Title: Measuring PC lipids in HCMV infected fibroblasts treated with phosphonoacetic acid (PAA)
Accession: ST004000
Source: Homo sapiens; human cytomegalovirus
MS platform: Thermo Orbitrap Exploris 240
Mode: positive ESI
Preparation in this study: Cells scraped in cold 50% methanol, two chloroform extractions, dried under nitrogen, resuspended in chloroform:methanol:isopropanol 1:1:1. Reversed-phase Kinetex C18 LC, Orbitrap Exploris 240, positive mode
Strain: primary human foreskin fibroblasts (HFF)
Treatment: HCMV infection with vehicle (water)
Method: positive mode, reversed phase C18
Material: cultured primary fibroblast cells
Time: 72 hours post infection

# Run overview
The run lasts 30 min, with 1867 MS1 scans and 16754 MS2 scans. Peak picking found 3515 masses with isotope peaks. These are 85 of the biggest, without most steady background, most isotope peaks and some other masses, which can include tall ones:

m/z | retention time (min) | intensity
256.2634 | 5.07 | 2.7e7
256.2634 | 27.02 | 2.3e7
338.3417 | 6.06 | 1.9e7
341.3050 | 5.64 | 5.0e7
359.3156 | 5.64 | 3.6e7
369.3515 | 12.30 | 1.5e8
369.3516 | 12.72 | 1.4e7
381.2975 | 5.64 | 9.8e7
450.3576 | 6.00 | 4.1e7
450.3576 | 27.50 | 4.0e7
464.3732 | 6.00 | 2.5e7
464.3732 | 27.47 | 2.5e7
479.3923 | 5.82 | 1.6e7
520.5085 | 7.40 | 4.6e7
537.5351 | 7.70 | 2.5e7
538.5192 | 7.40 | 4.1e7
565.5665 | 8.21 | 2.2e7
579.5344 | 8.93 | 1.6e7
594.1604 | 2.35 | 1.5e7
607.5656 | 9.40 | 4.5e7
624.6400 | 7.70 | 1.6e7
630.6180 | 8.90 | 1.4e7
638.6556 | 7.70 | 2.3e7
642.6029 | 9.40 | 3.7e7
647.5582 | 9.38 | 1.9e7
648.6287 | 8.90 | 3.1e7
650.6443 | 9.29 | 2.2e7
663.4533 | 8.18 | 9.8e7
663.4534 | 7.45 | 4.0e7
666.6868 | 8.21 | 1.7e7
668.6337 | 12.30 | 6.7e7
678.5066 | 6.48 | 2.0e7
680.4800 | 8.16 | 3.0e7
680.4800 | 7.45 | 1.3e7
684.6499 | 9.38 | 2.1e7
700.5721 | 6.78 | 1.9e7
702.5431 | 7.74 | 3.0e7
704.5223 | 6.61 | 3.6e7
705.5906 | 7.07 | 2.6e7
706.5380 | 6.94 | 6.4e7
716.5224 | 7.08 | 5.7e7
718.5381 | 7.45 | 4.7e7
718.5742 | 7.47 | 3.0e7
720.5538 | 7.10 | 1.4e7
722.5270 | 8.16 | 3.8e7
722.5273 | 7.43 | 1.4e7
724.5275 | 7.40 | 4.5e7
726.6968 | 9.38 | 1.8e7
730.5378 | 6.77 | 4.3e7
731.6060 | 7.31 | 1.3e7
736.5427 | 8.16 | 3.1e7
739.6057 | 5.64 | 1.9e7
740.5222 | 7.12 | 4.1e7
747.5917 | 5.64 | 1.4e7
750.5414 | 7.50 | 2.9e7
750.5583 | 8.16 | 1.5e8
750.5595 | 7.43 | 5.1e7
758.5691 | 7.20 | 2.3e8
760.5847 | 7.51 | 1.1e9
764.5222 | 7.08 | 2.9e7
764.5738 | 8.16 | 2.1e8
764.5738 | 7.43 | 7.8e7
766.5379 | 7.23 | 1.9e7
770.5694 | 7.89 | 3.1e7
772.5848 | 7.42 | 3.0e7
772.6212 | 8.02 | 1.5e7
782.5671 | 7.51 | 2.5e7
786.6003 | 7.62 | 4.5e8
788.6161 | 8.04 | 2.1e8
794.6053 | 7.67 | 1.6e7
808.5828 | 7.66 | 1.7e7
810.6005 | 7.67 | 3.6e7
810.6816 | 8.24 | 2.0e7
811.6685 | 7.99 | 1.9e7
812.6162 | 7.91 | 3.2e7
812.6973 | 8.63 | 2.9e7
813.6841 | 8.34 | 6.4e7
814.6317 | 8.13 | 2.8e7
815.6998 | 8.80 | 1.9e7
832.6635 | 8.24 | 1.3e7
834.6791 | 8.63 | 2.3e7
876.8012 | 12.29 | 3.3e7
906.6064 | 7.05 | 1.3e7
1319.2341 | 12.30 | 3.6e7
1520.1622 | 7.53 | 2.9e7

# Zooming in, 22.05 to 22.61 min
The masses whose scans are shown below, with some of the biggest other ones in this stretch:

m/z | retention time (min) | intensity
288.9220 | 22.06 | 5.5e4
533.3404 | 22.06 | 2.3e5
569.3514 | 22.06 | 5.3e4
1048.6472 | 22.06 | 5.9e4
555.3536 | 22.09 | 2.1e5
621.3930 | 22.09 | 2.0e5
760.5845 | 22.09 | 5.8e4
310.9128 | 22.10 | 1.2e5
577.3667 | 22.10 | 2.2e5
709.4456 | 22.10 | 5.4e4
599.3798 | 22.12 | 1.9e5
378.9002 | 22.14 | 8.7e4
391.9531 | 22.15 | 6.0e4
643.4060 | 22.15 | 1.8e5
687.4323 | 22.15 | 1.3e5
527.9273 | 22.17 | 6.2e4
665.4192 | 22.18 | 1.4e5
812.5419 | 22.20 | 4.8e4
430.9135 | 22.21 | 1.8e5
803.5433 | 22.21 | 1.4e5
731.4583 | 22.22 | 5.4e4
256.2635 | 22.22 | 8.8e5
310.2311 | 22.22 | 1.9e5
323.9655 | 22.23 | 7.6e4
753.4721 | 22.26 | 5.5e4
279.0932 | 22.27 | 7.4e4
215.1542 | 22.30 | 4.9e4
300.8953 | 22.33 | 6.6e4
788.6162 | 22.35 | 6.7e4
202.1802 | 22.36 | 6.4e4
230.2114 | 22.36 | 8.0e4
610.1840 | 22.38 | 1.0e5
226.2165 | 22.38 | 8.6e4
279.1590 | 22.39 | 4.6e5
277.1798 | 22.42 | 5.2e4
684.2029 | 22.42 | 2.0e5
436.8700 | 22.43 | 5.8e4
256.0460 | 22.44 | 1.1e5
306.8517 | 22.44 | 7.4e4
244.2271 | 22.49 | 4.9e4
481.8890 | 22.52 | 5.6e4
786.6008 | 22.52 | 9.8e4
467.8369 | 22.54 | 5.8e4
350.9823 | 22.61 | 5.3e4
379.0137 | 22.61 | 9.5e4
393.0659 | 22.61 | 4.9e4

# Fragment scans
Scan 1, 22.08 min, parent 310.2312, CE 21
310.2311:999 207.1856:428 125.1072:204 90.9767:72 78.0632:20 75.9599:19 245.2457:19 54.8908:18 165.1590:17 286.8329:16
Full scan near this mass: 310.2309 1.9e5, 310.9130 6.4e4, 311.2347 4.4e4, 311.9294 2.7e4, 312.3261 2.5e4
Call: Tentative composition C17H32N3S+.
Possible structures for C17H31N3S [M+H]+ (probability):
  N,N'-dicyclohexylthiomorpholine-4-carboximidamide, C1CCC(N=C(NC2CCCCC2)N2CCSCC2)CC1 0.46
  something else 0.54
Peaks:
  125.1072 C7H13N2+ (loss of C10H19NS)
  207.1856 C13H23N2+ (loss of C4H9NS)
  310.2311 C17H32N3S+ precursor

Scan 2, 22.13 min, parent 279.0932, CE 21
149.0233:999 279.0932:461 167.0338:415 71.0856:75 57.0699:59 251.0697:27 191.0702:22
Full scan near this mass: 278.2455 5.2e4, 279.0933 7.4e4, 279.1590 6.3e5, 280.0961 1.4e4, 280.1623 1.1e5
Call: Tentative composition C18H16OP+. This spectrum alone may not be enough to confirm it. Much of the strong signal is not assigned to this ion. The spectrum may be mixed.

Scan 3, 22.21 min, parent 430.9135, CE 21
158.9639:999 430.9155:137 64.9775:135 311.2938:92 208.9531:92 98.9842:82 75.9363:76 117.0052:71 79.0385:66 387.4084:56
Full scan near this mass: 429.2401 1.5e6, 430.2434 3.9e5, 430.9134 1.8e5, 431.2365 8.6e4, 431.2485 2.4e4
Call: Likely salt cluster ion. The spectrum may be mixed.

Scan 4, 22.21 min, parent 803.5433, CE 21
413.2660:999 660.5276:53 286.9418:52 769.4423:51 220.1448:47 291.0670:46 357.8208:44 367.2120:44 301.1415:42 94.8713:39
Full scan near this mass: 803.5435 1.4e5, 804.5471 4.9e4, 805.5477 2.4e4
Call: Tentative composition C48H76NaO8+.
Peaks:
  301.1415 C16H22NaO4+
  367.2120 C20H31O6+
  413.2660 C24H38NaO4+

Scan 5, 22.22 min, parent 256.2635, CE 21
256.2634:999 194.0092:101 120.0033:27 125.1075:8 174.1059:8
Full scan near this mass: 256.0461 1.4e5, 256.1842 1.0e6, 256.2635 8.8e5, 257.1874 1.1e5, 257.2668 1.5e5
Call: The ion is C16H34NO+. May be an in-source fragment. The spectrum may be mixed.

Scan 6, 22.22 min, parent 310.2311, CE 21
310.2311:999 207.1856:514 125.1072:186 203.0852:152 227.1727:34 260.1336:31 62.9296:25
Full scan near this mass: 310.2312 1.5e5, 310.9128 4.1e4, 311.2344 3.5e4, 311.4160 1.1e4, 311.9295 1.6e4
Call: Tentatively N,N'-dicyclohexylthiomorpholine-4-carboximidamide, C1CCC(N=C(NC2CCCCC2)N2CCSCC2)CC1 (C17H31N3S, [M+H]+). This scan alone may not settle the call.
Possible structures for C17H31N3S [M+H]+ (probability):
  N,N'-dicyclohexylthiomorpholine-4-carboximidamide, C1CCC(N=C(NC2CCCCC2)N2CCSCC2)CC1 0.52
  something else 0.48
Peaks:
  125.1072 C7H13N2+ (loss of C10H19NS)
  207.1856 C13H23N2+ (loss of C4H9NS)
  310.2311 C17H32N3S+ precursor

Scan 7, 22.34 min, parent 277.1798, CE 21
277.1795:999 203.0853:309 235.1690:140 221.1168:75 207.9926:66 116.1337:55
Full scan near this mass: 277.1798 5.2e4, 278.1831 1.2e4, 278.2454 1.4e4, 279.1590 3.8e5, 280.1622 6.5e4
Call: Tentative composition C17H25O3+.

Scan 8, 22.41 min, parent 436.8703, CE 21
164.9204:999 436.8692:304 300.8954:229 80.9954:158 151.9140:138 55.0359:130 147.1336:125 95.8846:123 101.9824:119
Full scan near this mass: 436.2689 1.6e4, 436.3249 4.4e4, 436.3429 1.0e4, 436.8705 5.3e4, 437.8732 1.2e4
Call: Likely inorganic or metal-containing ion. The spectrum may be mixed.

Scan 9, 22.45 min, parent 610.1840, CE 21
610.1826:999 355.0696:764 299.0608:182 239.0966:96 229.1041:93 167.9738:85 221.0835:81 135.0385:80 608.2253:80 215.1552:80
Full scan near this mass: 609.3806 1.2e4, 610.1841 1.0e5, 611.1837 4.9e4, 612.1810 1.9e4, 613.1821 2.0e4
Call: Likely siloxane background ion. This scan alone may not settle the call.

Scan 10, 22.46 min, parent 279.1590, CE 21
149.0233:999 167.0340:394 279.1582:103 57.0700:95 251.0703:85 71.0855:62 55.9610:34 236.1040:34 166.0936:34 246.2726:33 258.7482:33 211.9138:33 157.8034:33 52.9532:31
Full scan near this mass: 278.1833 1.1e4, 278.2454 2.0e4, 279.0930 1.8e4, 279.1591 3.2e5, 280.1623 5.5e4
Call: Tentatively MEHP, CCCCC(CC)COC(=O)c1ccccc1C(=O)O (C16H22O4, [M+H]+). Class: Benzene and substituted derivatives.
Possible structures for C16H22O4 [M+H]+ (probability):
  MEHP, CCCCC(CC)COC(=O)c1ccccc1C(=O)O 0.66
  Octyl hydrogen phthalate, CCCCCCCCOC(=O)c1ccccc1C(=O)O 0.04
  something else 0.30
Peaks:
  57.0700 C4H9+
  71.0855 C5H11+
  149.0233 C8H5O3+ (loss of C8H18O)
  167.0340 C8H7O4+ (loss of C8H16)
  279.1582 C16H23O4+ precursor

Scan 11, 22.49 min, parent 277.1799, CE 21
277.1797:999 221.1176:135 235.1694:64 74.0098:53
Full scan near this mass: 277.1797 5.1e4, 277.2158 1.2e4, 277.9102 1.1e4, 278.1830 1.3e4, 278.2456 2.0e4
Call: The ion is C17H25O3+.
Peaks:
  221.1176 C13H17O3+ (loss of C4H8)
  235.1694 C15H23O2+ (loss of C2H2O)
  277.1797 C17H25O3+ precursor

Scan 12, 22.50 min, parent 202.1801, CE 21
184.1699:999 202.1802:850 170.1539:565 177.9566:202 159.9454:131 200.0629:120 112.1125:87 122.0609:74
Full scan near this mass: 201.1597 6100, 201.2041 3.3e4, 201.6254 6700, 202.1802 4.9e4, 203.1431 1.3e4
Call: Ion C11H24NO2+, likely [M+H]+ of C11H23NO2; structure open.
Possible structures for C11H23NO2 [M+H]+ (probability):
  11-aminoundecanoicacid, NCCCCCCCCCCC(=O)O 0.11
  something else 0.89
Peaks:
  112.1125 C7H14N+ (loss of C4H10O2)
  170.1539 C10H20NO+ (loss of CH4O)
  184.1699 C11H22NO+ (loss of H2O)
  202.1802 C11H24NO2+ precursor

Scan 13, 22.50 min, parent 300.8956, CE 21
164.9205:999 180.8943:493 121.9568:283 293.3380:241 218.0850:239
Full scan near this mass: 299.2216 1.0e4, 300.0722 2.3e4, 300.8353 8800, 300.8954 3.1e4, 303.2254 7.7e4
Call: Likely inorganic or metal-containing ion.

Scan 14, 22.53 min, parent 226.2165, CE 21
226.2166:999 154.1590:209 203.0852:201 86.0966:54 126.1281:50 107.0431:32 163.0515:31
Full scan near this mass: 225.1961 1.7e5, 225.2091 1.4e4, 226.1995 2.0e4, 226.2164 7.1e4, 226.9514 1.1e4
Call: The ion is C14H28NO+. This scan alone may not settle the call.
Peaks:
  86.0966 C5H12N+ (loss of C9H16O)
  126.1281 C8H16N+ (loss of C6H12O)
  154.1590 C10H20N+ (loss of C4H8O)
  226.2166 C14H28NO+ precursor

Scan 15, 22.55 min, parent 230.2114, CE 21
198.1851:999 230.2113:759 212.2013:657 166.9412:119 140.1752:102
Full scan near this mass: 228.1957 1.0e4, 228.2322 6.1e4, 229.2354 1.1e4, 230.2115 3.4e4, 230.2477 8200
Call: Ion C13H28NO2+, likely [M+H]+ of C13H27NO2; structure open.
Peaks:
  198.1851 C12H24NO+ (loss of CH4O)
  212.2013 C13H26NO+ (loss of H2O)
  230.2113 C13H28NO2+ precursor

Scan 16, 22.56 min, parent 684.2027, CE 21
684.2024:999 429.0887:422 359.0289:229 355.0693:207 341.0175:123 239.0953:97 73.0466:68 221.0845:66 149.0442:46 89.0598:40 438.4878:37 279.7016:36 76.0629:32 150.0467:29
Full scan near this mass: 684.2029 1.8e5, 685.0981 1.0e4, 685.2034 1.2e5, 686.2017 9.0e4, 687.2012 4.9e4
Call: Likely siloxane background ion.

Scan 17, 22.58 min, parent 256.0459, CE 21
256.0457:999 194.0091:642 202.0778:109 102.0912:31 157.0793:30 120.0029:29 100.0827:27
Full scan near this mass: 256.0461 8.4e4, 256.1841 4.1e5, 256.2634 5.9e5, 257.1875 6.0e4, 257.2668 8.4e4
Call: The ion is C11H14NO2S2+. This scan alone may not settle the call. The spectrum may be mixed.
Peaks:
  194.0091 C9H8NS2+ (loss of C2H6O2)
  256.0457 C11H14NO2S2+ precursor

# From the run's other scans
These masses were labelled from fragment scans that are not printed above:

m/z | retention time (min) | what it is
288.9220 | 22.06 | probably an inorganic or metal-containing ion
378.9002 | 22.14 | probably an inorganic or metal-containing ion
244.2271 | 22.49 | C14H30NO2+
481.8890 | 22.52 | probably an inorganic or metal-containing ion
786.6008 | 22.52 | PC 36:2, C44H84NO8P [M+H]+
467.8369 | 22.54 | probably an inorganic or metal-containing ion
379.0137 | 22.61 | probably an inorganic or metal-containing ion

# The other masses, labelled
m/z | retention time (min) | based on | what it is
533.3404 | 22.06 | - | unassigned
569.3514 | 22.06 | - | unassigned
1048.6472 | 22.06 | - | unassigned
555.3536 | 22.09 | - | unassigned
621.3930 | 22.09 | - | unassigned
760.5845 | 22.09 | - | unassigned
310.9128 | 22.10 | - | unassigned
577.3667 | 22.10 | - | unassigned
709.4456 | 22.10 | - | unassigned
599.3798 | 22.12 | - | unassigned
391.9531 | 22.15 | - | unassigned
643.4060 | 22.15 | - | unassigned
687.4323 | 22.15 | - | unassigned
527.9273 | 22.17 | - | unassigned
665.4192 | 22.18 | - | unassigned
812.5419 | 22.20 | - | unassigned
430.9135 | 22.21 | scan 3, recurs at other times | probably a salt cluster ion (perhaps background, or a peak's tail)
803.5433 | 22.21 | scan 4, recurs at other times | tentatively C48H76NaO8+ (perhaps background, or a peak's tail)
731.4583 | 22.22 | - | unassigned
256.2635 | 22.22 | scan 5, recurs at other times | probably C16H34NO+ (the spectrum may be mixed) (perhaps background, or a peak's tail)
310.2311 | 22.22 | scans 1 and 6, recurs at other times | tentatively N,N'-dicyclohexylthiomorpholine-4-carboximidamide, C17H31N3S [M+H]+ (perhaps background, or a peak's tail)
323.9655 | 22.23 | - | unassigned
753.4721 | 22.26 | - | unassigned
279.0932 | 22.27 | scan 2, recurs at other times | tentatively C18H16OP+ (the spectrum may be mixed) (perhaps background, or a peak's tail)
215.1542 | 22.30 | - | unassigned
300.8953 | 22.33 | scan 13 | probably an inorganic or metal-containing ion
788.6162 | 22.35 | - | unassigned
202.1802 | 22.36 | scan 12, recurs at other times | probably C11H23NO2 [M+H]+ (perhaps background, or a peak's tail)
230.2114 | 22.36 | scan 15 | probably C13H27NO2 [M+H]+
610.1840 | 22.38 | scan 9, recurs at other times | probably a siloxane background ion (perhaps background, or a peak's tail)
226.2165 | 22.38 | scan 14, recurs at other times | probably C14H28NO+ (perhaps background, or a peak's tail)
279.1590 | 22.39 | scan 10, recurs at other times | tentatively MEHP, C16H22O4 [M+H]+, usually a lab contaminant (perhaps background, or a peak's tail)
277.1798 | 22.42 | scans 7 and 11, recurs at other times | tentatively C17H25O3+ (perhaps background, or a peak's tail)
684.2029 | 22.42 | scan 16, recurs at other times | probably a siloxane background ion (perhaps background, or a peak's tail)
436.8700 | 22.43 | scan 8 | probably an inorganic or metal-containing ion
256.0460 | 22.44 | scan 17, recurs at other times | probably C11H14NO2S2+ (the spectrum may be mixed) (perhaps background, or a peak's tail)
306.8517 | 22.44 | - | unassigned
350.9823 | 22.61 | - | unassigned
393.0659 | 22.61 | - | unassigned